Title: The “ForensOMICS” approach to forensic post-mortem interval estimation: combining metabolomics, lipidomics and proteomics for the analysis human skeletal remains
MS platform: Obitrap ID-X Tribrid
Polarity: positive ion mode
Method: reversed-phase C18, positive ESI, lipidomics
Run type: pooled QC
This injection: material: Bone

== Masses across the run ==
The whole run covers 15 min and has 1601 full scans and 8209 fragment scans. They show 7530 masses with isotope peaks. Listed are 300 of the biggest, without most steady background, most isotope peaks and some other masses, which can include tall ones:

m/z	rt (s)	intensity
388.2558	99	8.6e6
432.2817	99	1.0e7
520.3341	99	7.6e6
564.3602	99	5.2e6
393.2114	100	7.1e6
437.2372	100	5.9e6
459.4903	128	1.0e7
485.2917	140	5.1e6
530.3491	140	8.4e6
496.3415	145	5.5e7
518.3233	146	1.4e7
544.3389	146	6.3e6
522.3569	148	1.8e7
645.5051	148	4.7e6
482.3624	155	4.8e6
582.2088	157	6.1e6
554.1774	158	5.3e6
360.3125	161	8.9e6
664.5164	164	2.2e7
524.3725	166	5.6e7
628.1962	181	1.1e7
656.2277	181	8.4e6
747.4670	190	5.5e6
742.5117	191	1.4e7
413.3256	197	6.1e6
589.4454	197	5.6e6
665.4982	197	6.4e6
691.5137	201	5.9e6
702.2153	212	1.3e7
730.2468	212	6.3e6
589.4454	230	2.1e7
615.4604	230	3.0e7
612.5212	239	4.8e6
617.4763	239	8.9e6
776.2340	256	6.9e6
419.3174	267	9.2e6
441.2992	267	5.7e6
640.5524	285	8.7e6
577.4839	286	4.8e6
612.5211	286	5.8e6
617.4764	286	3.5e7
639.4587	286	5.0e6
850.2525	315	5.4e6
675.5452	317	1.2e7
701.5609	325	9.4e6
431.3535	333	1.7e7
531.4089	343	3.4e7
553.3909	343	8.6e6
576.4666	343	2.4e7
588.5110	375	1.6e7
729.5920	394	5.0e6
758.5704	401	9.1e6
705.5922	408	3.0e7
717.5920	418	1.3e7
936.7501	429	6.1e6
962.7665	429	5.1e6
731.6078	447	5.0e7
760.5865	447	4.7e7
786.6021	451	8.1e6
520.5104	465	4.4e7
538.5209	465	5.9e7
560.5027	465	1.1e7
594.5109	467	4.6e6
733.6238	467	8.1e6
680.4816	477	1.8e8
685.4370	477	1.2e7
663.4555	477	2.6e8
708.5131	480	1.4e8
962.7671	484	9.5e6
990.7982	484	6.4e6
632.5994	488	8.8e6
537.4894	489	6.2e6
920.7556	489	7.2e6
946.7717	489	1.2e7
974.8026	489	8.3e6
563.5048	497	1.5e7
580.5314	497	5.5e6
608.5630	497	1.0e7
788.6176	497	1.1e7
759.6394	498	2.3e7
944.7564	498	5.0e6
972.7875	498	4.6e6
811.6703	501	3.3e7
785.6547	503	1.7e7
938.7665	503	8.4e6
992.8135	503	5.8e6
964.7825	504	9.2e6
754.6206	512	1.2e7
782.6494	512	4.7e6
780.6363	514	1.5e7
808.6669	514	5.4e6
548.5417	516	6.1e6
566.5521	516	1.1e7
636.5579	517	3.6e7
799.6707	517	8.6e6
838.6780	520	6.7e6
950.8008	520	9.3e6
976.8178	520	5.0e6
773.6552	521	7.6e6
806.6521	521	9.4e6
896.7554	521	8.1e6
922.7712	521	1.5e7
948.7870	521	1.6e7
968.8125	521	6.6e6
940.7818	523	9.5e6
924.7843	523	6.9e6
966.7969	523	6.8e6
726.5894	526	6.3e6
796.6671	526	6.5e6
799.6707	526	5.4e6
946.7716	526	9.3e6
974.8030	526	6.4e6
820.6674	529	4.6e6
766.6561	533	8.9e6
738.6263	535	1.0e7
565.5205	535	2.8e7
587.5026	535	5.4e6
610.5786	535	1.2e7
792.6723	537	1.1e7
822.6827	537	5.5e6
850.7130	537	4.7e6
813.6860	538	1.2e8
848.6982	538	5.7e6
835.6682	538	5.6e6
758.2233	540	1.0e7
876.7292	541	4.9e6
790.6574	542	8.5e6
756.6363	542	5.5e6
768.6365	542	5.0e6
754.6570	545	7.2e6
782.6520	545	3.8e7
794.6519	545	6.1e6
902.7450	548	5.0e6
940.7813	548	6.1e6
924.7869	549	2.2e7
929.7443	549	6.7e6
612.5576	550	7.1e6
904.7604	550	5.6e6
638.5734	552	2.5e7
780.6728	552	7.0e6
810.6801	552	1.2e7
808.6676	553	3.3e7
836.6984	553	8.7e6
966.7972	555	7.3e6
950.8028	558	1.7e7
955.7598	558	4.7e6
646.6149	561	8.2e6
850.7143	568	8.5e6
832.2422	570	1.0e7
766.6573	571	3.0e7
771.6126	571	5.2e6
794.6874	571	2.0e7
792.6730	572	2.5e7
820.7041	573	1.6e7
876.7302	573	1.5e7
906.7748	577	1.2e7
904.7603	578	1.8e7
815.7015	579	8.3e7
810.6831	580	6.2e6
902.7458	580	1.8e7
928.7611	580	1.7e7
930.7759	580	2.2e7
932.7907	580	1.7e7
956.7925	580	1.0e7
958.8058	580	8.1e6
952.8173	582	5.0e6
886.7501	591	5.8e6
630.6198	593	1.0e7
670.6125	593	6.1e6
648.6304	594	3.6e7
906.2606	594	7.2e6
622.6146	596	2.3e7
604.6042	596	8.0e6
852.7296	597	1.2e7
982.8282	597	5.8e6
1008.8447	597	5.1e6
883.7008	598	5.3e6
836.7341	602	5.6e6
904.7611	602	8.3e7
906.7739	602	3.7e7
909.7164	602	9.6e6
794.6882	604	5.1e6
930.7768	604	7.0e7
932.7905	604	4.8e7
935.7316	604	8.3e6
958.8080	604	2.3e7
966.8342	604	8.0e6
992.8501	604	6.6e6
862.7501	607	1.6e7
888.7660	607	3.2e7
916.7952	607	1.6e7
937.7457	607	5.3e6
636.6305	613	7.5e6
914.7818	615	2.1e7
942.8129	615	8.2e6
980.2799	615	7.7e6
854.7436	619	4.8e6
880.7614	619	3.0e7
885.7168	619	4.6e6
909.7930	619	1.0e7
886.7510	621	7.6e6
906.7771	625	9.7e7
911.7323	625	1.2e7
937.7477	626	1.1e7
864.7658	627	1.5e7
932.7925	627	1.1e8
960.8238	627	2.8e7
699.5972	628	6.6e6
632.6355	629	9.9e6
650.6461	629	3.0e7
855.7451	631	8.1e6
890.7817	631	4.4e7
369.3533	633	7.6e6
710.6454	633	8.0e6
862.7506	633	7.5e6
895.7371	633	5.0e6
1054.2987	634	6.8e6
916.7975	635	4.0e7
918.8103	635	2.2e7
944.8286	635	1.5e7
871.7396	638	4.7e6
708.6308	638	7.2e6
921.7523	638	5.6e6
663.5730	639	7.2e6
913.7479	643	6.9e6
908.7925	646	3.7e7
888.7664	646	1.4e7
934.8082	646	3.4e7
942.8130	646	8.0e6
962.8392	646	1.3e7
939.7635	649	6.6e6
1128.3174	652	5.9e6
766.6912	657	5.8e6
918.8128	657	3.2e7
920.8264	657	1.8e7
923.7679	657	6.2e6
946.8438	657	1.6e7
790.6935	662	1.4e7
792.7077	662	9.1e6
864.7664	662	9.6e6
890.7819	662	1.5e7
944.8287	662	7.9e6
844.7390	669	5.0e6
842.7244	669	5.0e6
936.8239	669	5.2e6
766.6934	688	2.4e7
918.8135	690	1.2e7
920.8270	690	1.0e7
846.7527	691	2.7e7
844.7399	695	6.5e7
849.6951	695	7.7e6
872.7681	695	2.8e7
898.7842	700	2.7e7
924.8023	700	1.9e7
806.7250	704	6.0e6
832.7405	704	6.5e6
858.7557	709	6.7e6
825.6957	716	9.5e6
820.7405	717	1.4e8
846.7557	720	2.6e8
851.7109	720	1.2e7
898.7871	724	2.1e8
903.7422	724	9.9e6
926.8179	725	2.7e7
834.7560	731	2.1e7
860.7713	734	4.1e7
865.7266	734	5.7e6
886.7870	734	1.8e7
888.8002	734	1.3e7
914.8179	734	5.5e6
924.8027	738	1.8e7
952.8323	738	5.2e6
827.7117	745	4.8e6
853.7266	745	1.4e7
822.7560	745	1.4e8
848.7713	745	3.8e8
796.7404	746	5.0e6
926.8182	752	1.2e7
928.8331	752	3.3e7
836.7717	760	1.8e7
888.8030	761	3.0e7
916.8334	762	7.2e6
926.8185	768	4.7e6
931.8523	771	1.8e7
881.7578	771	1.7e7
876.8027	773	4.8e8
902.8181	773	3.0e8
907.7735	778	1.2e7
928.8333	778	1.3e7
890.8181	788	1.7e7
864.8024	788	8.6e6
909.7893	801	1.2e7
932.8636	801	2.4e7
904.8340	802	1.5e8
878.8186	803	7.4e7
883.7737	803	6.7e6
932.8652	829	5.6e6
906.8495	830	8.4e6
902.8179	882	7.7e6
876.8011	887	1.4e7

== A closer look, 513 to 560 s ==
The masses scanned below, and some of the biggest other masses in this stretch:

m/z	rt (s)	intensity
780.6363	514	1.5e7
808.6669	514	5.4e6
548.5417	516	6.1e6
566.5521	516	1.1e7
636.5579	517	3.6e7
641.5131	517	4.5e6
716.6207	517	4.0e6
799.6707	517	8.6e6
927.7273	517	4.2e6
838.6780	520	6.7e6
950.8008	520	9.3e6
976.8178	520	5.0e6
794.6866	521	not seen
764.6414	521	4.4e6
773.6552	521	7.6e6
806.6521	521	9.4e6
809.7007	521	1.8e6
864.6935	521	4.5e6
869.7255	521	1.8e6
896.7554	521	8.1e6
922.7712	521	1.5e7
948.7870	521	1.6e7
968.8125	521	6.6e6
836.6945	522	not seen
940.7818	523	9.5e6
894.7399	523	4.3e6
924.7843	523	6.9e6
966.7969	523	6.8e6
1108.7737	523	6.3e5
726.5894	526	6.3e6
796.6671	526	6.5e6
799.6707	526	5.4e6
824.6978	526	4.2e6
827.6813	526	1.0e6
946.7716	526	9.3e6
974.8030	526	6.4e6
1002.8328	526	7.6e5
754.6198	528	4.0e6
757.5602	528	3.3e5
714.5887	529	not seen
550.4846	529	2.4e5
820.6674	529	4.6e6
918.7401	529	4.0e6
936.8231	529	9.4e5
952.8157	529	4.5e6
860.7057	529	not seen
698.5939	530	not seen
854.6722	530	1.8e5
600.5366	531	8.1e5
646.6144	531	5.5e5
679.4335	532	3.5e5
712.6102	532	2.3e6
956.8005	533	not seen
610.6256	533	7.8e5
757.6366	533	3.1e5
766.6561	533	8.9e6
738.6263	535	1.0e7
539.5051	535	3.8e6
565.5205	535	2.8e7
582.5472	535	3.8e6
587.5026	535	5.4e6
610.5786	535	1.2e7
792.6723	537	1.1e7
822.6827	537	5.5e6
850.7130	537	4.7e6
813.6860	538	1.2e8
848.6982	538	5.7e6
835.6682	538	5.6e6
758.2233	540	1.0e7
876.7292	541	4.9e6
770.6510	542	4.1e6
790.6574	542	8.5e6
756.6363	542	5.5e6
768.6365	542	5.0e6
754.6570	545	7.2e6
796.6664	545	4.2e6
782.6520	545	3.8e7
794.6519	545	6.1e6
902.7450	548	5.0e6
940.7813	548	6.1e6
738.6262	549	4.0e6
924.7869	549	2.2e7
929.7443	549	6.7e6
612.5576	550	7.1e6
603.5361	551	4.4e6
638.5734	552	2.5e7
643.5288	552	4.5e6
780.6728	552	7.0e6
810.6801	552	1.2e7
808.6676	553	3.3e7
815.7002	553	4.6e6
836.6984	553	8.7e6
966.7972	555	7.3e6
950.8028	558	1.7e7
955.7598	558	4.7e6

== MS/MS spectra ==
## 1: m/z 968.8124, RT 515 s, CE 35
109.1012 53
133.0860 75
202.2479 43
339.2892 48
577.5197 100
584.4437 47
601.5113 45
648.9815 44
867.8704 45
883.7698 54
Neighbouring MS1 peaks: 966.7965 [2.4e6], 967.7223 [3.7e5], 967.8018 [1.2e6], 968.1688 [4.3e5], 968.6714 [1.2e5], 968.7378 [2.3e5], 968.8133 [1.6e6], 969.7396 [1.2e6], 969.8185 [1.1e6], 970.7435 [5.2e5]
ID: Fragments with one fitting formula: 109.1012 C8H13+. No confident formula. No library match.

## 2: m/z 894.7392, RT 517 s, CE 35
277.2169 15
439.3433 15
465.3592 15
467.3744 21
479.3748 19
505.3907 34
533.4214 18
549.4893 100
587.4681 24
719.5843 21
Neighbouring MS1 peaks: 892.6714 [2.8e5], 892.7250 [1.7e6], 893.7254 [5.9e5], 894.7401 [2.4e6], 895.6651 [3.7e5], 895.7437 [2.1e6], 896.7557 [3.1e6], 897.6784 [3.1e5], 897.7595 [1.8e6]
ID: No confident formula. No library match.

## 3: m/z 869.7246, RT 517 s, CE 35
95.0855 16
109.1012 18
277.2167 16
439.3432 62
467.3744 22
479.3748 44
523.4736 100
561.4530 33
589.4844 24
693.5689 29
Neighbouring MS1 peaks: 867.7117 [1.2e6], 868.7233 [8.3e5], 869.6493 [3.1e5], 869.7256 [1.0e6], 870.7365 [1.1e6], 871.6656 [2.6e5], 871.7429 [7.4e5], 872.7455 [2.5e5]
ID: Fragments with one fitting formula: 109.1012 C8H13+, 95.0855 C7H11+. No confident formula. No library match.

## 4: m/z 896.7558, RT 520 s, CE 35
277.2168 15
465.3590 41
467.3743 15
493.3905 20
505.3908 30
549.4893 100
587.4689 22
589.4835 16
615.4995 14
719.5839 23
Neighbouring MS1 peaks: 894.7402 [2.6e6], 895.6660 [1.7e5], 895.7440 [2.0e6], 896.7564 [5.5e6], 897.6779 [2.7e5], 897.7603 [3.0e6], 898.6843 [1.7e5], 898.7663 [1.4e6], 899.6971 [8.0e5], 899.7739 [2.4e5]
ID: No confident formula. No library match.

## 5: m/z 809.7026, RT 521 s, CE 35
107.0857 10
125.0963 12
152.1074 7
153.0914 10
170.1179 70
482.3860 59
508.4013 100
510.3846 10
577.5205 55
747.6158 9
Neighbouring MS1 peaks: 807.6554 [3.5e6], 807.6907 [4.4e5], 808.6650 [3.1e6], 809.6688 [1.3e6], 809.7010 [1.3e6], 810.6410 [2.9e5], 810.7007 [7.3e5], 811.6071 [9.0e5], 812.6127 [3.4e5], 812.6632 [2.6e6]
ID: Fragments with one fitting formula: 170.1179 C9H16NO2+, 153.0914 C9H13O2+, 152.1074 C9H14NO+, 125.0963 C8H13O+, 107.0857 C8H11+. No confident formula. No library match. The spectrum may be mixed.

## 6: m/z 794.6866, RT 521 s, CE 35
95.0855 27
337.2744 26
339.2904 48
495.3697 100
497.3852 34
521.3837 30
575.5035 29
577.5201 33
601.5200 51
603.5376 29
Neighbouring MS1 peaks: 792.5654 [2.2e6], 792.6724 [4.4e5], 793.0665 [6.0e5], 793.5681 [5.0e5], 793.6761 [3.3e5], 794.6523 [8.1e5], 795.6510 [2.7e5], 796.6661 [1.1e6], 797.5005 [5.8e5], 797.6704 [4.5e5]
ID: Ion formula probably C48H92NO7+.
Fragment ions: 603.5376 C39H71O4+ | 577.5201 C37H69O4+ | 575.5035 C37H67O4+ | 497.3852 C29H53O6+ | 495.3697 C29H51O6+ | 339.2904 C21H39O3+ | 337.2744 C21H37O3+ | 95.0855 C7H11+

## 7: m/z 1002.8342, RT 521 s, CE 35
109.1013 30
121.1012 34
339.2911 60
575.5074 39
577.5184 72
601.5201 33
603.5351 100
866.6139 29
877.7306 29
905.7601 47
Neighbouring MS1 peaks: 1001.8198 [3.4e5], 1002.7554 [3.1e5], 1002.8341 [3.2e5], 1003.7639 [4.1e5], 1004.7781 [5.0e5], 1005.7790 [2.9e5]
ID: Fragments with one fitting formula: 121.1012 C9H13+, 109.1013 C8H13+. No confident formula. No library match.

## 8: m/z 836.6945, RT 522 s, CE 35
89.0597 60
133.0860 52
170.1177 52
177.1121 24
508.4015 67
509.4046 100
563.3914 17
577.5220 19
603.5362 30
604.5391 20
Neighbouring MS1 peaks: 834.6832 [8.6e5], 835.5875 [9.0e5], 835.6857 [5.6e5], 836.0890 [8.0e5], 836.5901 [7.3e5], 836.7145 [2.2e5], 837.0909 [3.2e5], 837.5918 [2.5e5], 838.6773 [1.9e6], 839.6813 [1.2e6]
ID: Fragments with one fitting formula: 170.1177 C9H16NO2+, 89.0597 C4H9O2+. No confident formula. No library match.

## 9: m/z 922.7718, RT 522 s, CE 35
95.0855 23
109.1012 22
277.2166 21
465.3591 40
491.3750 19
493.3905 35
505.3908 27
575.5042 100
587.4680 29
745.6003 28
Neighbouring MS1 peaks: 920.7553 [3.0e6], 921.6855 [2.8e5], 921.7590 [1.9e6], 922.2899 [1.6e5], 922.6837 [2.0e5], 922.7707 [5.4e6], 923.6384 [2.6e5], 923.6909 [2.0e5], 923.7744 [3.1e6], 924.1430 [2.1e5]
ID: Fragments with one fitting formula: 109.1012 C8H13+, 95.0855 C7H11+. No confident formula. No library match. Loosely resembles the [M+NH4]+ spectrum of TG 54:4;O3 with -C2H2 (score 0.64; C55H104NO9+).

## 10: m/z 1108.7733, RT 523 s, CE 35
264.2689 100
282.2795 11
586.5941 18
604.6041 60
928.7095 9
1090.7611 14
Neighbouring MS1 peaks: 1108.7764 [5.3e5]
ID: Likely formula C58H109NO18 ([M+H]+, ion C58H110NO18+). Estimated probability 0.98. Likely class: Sphingolipids.
Possible structures for C58H109NO18 [M+H]+ (probability): CCCCCCCCCCCCCC=CC(O)C(COC1OC(CO)C(OC2OC(CO)C(OC3OC(CO)C(O)C(O)C3O)C(O)C2O)C(O)C1O)NC(=O)CCCCCCCCCCCCCCCCCCCCC, p=0.29 | CCCCCCCCCCCCCC=CC(O)C(COC1OC(COC2OC(CO)C(OC3OC(CO)C(O)C(O)C3O)C(O)C2O)C(O)C(O)C1O)NC(=O)CCCCCCCCCCCCCCCCCCCCC, p=0.10 | iGb3Cer d18:1/22:0, CCCCCCCCCCCCCC=CC(O)C(COC1OC(CO)C(OC2OC(CO)C(O)C(OC3OC(CO)C(O)C(O)C3O)C2O)C(O)C1O)NC(=O)CCCCCCCCCCCCCCCCCCCCC, p=0.06 | something else, p=0.55
Fragment ions: 1090.7611 C58H108NO17+ (H2O lost) | 928.7095 C52H98NO12+ | 282.2795 C18H36NO+ | 264.2689 C18H34N+

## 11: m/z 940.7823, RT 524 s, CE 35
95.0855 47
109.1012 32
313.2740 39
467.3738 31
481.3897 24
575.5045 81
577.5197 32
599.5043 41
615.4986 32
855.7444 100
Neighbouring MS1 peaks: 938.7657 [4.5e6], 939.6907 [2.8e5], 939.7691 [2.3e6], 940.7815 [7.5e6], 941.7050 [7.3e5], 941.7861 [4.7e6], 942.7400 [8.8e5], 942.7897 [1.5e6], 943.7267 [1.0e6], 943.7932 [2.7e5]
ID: Fragments with one fitting formula: 109.1012 C8H13+, 95.0855 C7H11+. No confident formula. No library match.

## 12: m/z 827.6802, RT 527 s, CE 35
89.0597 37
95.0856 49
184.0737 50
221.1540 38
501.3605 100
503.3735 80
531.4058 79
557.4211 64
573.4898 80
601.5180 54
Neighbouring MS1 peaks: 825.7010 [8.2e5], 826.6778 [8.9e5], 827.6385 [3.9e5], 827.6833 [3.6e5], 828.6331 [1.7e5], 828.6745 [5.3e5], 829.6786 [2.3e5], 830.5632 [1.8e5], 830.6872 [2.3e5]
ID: Fragments with one fitting formula: 95.0856 C7H11+, 89.0597 C4H9O2+. No confident formula. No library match. The spectrum may be mixed.

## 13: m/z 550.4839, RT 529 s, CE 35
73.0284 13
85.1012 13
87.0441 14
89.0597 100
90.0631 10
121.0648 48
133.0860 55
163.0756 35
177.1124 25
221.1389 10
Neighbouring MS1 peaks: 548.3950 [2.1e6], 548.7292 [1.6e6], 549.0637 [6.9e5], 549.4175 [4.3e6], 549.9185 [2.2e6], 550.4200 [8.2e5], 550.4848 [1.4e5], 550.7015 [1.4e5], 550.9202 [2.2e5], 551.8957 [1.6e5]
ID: Likely formula C34H60O4 ([M+NH4]+, ion C34H64NO4+). Estimated probability 0.75. The spectrum may be mixed.
Fragment ions: 163.0756 C10H11O2+ | 121.0648 C8H9O+ | 87.0441 C4H7O2+ | 85.1012 C6H13+ | 73.0284 C3H5O2+

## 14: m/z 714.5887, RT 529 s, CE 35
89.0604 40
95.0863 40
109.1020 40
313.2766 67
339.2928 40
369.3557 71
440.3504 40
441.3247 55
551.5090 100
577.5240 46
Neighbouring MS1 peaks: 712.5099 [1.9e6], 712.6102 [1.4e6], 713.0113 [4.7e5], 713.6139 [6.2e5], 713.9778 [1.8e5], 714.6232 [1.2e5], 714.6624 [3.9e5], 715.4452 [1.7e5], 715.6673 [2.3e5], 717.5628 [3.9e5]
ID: Ion formula probably C41H80NO8+. Estimated probability 0.58.
Fragment ions: 577.5240 C40H67NO+• | 339.2928 C24H37N+• | 313.2766 C22H35N+• | 109.1020 C8H13+ | 95.0863 C7H11+

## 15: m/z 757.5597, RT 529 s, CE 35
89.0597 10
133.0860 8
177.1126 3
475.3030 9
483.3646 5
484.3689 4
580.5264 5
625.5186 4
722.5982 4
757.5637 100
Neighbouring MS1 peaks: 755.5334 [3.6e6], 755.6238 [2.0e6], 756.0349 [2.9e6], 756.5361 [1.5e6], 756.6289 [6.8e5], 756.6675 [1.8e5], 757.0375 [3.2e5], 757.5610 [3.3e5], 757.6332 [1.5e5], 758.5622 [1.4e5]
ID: Ion formula probably C44H78NaO8+. The spectrum may be mixed.
Fragment ions: 757.5637 C44H78NaO8+ (precursor) | 483.3646 C26H52NaO6+ | 475.3030 C26H44NaO6+

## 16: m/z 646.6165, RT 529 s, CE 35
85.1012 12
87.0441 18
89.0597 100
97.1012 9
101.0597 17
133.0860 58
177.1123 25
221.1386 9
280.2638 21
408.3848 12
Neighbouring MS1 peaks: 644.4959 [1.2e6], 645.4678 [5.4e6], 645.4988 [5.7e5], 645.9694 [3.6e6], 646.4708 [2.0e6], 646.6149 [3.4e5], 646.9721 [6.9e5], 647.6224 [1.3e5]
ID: Ion formula probably C42H80NO3+. Estimated probability 0.54. The spectrum may be mixed.
Fragment ions: 408.3848 C26H50NO2+ | 280.2638 C18H34NO+ | 101.0597 C5H9O2+ | 97.1012 C7H13+ | 87.0441 C4H7O2+ | 85.1012 C6H13+

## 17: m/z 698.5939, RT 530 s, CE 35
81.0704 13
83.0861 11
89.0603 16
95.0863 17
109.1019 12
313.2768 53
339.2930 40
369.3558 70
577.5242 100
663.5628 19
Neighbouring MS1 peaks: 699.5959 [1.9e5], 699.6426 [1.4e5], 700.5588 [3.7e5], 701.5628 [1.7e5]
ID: Ion formula probably C41H80NO7+. Estimated probability 0.58.
Fragment ions: 577.5242 C40H67NO+• | 339.2930 C24H37N+• | 313.2768 C22H35N+• | 109.1019 C8H13+ | 95.0863 C7H11+ | 83.0861 C6H11+ | 81.0704 C6H9+

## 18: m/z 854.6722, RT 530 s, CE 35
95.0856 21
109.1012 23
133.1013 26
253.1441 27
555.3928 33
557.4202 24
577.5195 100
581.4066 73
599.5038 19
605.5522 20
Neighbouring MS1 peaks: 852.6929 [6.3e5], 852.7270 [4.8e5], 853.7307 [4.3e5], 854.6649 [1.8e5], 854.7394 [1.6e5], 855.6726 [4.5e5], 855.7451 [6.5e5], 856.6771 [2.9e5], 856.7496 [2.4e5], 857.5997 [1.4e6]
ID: Fragments with one fitting formula: 109.1012 C8H13+, 95.0856 C7H11+. No confident formula. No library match.

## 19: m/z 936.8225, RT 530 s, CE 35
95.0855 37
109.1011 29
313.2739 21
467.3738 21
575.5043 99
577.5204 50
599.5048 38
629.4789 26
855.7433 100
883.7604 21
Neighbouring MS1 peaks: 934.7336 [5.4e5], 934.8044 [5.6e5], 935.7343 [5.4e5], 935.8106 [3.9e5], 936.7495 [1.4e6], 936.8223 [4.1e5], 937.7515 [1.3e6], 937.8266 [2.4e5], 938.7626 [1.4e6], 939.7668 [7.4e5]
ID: Likely formula C57H106O8 ([M+NH4]+, ion C57H110NO8+). Estimated probability 0.76. The spectrum may be mixed.
Fragment ions: 855.7433 C55H99O6+ | 577.5204 C37H69O4+ | 575.5043 C37H67O4+ | 467.3738 C28H51O5+ | 313.2739 C19H37O3+ | 109.1011 C8H13+ | 95.0855 C7H11+

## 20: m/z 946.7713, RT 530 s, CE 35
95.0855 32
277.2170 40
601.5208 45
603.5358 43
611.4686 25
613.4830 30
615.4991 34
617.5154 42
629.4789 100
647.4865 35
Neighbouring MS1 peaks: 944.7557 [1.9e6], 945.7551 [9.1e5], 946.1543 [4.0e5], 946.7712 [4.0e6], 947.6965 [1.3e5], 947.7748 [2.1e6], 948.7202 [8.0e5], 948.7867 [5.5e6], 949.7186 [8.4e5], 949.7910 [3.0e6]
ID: Ion formula probably C57H104NO9+.
Fragment ions: 647.4865 C39H67O7+ | 629.4789 C39H65O6+ | 617.5154 C39H69O5+ | 615.4991 C39H67O5+ | 613.4830 C39H65O5+ | 603.5358 C39H71O4+ | 601.5208 C39H69O4+ | 277.2170 C18H29O2+ | 95.0855 C7H11+

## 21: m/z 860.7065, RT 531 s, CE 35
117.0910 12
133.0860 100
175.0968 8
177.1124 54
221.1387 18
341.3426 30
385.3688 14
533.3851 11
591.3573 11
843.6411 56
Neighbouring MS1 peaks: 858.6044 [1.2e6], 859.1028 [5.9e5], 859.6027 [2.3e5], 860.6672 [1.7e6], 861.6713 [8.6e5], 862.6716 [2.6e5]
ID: Fragments with one fitting formula: 117.0910 C6H13O2+. No confident formula. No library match.

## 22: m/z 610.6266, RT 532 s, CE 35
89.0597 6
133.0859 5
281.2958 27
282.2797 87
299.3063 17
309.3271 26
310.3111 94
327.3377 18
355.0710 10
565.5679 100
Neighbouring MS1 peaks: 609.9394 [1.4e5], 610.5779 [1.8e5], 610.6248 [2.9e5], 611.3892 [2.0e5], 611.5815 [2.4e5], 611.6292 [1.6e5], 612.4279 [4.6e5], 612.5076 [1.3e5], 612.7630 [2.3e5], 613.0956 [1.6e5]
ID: Losses from the precursor: C2H7N to 565.5679. Fragments with one fitting formula: 89.0597 C4H9O2+. Tentative formulas, best first: C38H80N3O2+, score 0.26. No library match.

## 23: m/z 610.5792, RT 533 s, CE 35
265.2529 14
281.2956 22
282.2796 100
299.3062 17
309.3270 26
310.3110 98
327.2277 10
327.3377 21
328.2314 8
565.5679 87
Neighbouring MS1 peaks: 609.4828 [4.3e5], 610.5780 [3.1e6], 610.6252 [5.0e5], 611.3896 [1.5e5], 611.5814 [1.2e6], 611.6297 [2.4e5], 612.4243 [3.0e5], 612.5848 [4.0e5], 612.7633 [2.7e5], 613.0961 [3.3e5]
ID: Probably Cer 38:1;O3, C38H75NO4, as [M+H]+. Estimated probability 0.88.
Fragment ions: 310.3110 C20H40NO+ | 282.2796 C18H36NO+ | 265.2529 C18H33O+

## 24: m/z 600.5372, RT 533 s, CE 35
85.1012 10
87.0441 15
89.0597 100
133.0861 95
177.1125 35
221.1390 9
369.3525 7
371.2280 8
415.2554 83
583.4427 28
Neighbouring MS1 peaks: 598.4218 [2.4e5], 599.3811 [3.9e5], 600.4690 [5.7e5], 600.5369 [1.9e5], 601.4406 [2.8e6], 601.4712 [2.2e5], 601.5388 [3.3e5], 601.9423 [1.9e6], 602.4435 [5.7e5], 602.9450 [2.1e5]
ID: Fragments with one fitting formula: 89.0597 C4H9O2+, 87.0441 C4H7O2+, 85.1012 C6H13+. No confident formula. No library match. The spectrum may be mixed.

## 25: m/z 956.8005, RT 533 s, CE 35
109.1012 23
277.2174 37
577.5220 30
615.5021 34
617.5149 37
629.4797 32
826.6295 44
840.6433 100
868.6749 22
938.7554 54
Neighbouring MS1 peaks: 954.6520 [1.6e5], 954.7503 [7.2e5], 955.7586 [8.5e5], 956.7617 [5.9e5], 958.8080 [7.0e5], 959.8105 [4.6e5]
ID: Fragments with one fitting formula: 109.1012 C8H13+. No confident formula. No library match.

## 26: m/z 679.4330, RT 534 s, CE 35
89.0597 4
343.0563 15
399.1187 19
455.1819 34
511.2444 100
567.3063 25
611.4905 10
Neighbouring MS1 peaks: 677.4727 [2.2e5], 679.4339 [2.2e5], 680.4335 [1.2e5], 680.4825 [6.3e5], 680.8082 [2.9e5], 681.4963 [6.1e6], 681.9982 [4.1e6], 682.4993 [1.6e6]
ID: Tentative formulas, best first: C40H59N2O7+, score 0.32. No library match.

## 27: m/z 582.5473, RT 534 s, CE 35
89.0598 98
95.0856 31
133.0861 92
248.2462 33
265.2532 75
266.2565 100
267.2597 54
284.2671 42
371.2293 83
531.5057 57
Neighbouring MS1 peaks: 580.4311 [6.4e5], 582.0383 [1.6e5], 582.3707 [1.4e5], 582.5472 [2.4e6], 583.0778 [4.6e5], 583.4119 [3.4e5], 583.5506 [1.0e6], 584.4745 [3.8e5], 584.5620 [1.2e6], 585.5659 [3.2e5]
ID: Likely formula C36H68O4 ([M+NH4]+, ion C36H72NO4+). Estimated probability 0.71. Likely class: Fatty Acyls. This ion alone may not settle the call.
Fragment ions: 265.2532 C18H33O+ | 95.0856 C7H11+

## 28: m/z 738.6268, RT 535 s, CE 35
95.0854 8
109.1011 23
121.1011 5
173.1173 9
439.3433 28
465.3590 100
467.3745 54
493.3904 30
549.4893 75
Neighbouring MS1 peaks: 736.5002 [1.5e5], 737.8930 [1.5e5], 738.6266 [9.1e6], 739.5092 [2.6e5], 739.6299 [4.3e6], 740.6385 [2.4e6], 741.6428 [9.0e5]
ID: Tentatively CCCCCC=CCC=CCCCCCCCC(=O)OCC(CO)COC(=O)CCCC(=O)OC(CCCCCCCC)CCCCCCCC or a related isomer (C44H80O7, [M+NH4]+). Estimated probability 0.52.
Fragment ions: 549.4893 C35H65O4+ | 493.3904 C30H53O5+ | 467.3745 C28H51O5+ | 465.3590 C28H49O5+ | 439.3433 C26H47O5+ | 173.1173 C9H17O3+ | 121.1011 C9H13+ | 109.1011 C8H13+ | 95.0854 C7H11+

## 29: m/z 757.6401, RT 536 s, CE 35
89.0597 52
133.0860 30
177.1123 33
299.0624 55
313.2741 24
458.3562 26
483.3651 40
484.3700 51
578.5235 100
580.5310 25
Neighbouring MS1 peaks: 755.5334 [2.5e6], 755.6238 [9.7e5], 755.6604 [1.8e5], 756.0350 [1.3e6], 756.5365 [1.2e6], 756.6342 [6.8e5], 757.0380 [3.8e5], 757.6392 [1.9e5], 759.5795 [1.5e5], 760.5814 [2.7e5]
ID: Reads as siloxane background ion. A better scan would help confirm this. Estimated probability 0.92. The spectrum may be mixed.

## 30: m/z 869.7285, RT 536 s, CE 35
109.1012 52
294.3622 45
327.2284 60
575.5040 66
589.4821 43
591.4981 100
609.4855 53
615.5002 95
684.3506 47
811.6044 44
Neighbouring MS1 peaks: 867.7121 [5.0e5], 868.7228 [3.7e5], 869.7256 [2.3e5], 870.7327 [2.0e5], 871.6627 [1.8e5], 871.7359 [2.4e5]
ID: Fragments with one fitting formula: 109.1012 C8H13+. No confident formula. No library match.

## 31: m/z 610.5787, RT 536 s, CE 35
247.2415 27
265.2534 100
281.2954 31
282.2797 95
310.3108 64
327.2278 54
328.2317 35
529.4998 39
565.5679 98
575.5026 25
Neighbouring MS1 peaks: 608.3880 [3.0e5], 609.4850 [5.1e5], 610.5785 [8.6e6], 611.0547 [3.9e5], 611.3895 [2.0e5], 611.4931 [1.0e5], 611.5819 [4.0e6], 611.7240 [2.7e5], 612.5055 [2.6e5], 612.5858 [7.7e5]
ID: Probably Cer 38:1;O3, C38H75NO4, as [M+H]+.

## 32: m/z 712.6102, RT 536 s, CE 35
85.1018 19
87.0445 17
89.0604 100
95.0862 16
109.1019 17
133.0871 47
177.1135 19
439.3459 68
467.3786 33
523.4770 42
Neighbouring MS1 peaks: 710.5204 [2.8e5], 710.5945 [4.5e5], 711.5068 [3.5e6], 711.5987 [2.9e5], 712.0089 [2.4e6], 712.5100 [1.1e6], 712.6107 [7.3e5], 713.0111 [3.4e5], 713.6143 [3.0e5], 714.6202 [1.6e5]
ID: The ion is C42H82NO7+. A better scan would help confirm this. The spectrum may be mixed.

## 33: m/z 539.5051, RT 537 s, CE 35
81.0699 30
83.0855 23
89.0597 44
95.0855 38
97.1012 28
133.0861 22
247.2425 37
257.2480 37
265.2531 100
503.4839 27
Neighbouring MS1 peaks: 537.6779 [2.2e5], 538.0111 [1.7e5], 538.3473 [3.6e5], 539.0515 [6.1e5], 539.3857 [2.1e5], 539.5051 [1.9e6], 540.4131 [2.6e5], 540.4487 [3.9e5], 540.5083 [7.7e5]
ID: The ion is C34H67O4+. Estimated probability 1.00. Likely class: Fatty Acyls.
Fragment ions: 503.4839 C34H63O2+ (2 H2O lost) | 265.2531 C18H33O+ | 257.2480 C16H33O2+ | 247.2425 C18H31+ | 97.1012 C7H13+ | 95.0855 C7H11+ | 83.0855 C6H11+ | 81.0699 C6H9+

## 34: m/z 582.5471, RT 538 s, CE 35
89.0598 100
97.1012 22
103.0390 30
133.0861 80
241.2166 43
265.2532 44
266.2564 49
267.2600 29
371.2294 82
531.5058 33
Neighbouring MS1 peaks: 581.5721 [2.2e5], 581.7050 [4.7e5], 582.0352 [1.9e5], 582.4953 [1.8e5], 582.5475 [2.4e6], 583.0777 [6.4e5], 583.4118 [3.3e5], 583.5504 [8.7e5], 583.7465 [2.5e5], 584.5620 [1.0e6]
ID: Likely formula C36H68O4 ([M+NH4]+, ion C36H72NO4+). Estimated probability 0.71. Likely class: Fatty Acyls. This ion alone may not settle the call.
Fragment ions: 265.2532 C18H33O+ | 241.2166 C15H29O2+ | 103.0390 C4H7O3+ | 97.1012 C7H13+

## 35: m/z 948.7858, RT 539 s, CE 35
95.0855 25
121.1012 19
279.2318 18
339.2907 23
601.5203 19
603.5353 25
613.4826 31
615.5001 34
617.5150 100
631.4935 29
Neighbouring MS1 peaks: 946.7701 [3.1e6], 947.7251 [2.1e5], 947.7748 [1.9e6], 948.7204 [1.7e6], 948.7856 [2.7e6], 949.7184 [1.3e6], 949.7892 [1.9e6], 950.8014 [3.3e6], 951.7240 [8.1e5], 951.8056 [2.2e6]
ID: Fragments with one fitting formula: 121.1012 C9H13+, 95.0855 C7H11+. No confident formula. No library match.

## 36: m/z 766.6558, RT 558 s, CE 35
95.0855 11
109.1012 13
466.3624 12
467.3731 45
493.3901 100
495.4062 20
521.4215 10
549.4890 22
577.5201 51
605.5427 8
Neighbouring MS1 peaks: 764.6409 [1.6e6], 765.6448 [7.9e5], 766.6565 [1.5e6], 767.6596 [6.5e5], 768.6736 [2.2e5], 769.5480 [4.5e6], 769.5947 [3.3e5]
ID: Ion formula probably C46H88NO7+.
Fragment ions: 577.5201 C37H69O4+ | 549.4890 C35H65O4+ | 521.4215 C32H57O5+ | 495.4062 C30H55O5+ | 493.3901 C30H53O5+ | 467.3731 C28H51O5+ | 109.1012 C8H13+ | 95.0855 C7H11+

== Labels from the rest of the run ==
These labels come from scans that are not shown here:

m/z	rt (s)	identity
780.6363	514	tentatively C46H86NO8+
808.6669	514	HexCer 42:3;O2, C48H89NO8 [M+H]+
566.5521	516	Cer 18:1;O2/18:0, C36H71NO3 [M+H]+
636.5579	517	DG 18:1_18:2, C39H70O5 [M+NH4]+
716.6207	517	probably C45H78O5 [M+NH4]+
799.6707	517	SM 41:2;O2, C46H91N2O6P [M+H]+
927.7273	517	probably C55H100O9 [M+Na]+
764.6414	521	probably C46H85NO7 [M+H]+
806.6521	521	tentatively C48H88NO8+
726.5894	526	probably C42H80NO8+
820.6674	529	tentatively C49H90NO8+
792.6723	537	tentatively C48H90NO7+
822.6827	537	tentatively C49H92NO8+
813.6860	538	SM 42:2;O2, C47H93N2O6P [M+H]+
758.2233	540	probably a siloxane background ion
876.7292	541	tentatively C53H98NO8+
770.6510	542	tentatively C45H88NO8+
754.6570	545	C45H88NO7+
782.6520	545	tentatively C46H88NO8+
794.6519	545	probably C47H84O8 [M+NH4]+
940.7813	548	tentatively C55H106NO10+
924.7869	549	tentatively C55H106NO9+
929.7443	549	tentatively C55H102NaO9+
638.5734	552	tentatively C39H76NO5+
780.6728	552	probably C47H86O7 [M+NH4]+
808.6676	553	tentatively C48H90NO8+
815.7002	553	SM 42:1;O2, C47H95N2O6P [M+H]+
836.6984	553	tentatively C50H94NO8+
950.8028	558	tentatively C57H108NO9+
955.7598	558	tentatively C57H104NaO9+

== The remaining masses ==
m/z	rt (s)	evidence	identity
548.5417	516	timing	probably [M+H-H2O]+ of the molecule that gives 566.5521 (Cer 18:1;O2/18:0)
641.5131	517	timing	probably [M+Na]+ of the molecule that gives 636.5579 (DG 18:1_18:2)
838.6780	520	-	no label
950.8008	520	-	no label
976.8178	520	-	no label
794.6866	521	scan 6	tentatively C48H92NO7+ (not in the survey scan, so doubtful)
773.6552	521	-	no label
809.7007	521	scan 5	no label
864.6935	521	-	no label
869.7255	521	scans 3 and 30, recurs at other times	no label (perhaps background, or a peak's tail)
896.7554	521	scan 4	no label
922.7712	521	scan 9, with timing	probably [M+NH4]+ of the molecule that gives 927.7273 (C55H100O9)
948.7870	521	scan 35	no label
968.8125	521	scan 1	no label
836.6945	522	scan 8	no label
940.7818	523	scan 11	no label
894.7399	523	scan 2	no label
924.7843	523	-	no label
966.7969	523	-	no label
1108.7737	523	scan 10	probably C58H109NO18 [M+H]+
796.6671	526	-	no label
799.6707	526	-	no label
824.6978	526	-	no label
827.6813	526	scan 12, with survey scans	probably an isotope peak of 826.6785
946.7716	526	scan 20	tentatively C57H104NO9+
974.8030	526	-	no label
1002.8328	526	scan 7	no label
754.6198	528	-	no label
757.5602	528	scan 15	tentatively C44H78NaO8+ (the spectrum may be mixed)
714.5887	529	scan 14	tentatively C41H80NO8+ (not in the survey scan, so doubtful)
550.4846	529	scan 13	probably C34H60O4 [M+NH4]+ (the spectrum may be mixed)
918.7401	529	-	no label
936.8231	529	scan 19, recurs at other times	probably C57H106O8 [M+NH4]+ (the spectrum may be mixed) (perhaps background, or a peak's tail)
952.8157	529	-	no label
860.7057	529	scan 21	no label
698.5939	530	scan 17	tentatively C41H80NO7+ (not in the survey scan, so doubtful)
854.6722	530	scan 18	no label
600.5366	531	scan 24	no label
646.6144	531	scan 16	tentatively C42H80NO3+ (the spectrum may be mixed)
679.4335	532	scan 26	no label
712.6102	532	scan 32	probably C42H82NO7+ (the spectrum may be mixed)
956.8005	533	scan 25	no label
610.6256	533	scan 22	no label
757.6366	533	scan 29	probably a siloxane background ion
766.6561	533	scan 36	tentatively C46H88NO7+
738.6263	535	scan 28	tentatively CCCCCC=CCC=CCCCCCCCC(=O)OCC(CO)COC(=O)CCCC(=O)OC(CCCCCCCC)CCCCCCCC or an isomer, C44H80O7 [M+NH4]+
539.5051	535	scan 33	C34H67O4+
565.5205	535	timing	probably [M+H]+ of the molecule that gives 582.5472 (C36H68O4)
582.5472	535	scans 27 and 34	probably C36H68O4 [M+NH4]+
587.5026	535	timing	probably [M+Na]+ of the molecule that gives 582.5472 (C36H68O4)
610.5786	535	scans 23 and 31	likely Cer 38:1;O3, C38H75NO4 [M+H]+
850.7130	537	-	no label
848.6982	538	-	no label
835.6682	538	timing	probably [M+Na]+ of the molecule that gives 813.6860 (SM 42:2;O2)
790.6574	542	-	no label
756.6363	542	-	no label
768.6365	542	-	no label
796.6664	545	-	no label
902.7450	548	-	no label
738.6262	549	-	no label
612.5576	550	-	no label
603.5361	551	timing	probably [M+H-H2O]+ of the molecule that gives 638.5734 (tentatively C39H72O5)
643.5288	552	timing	probably [M+Na]+ of the molecule that gives 638.5734 (tentatively C39H72O5)
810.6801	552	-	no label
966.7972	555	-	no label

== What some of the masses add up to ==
- At 516 s, 2 masses probably come from one molecule, Cer 18:1;O2/18:0 (C36H71NO3): 566.5521 [M+H]+ and 548.5417 [M+H-H2O]+.
- At 517 s, 2 masses probably come from one molecule, DG 18:1_18:2 (C39H70O5): 636.5579 [M+NH4]+ and 641.5131 [M+Na]+.
- At 517 s, 2 masses probably come from one molecule, C55H100O9: 927.7273 [M+Na]+ and 922.7712 [M+NH4]+.
- At 535 s, 3 masses probably come from one molecule, C36H68O4: 582.5472 [M+NH4]+, 565.5205 [M+H]+ and 587.5026 [M+Na]+.
- At 538 s, 2 masses probably come from one molecule, SM 42:2;O2 (C47H93N2O6P): 813.6860 [M+H]+ and 835.6682 [M+Na]+.
- At 552 s, 3 masses probably come from one molecule, C39H72O5: 638.5734 [M+NH4]+, 643.5288 [M+Na]+ and 603.5361 [M+H-H2O]+.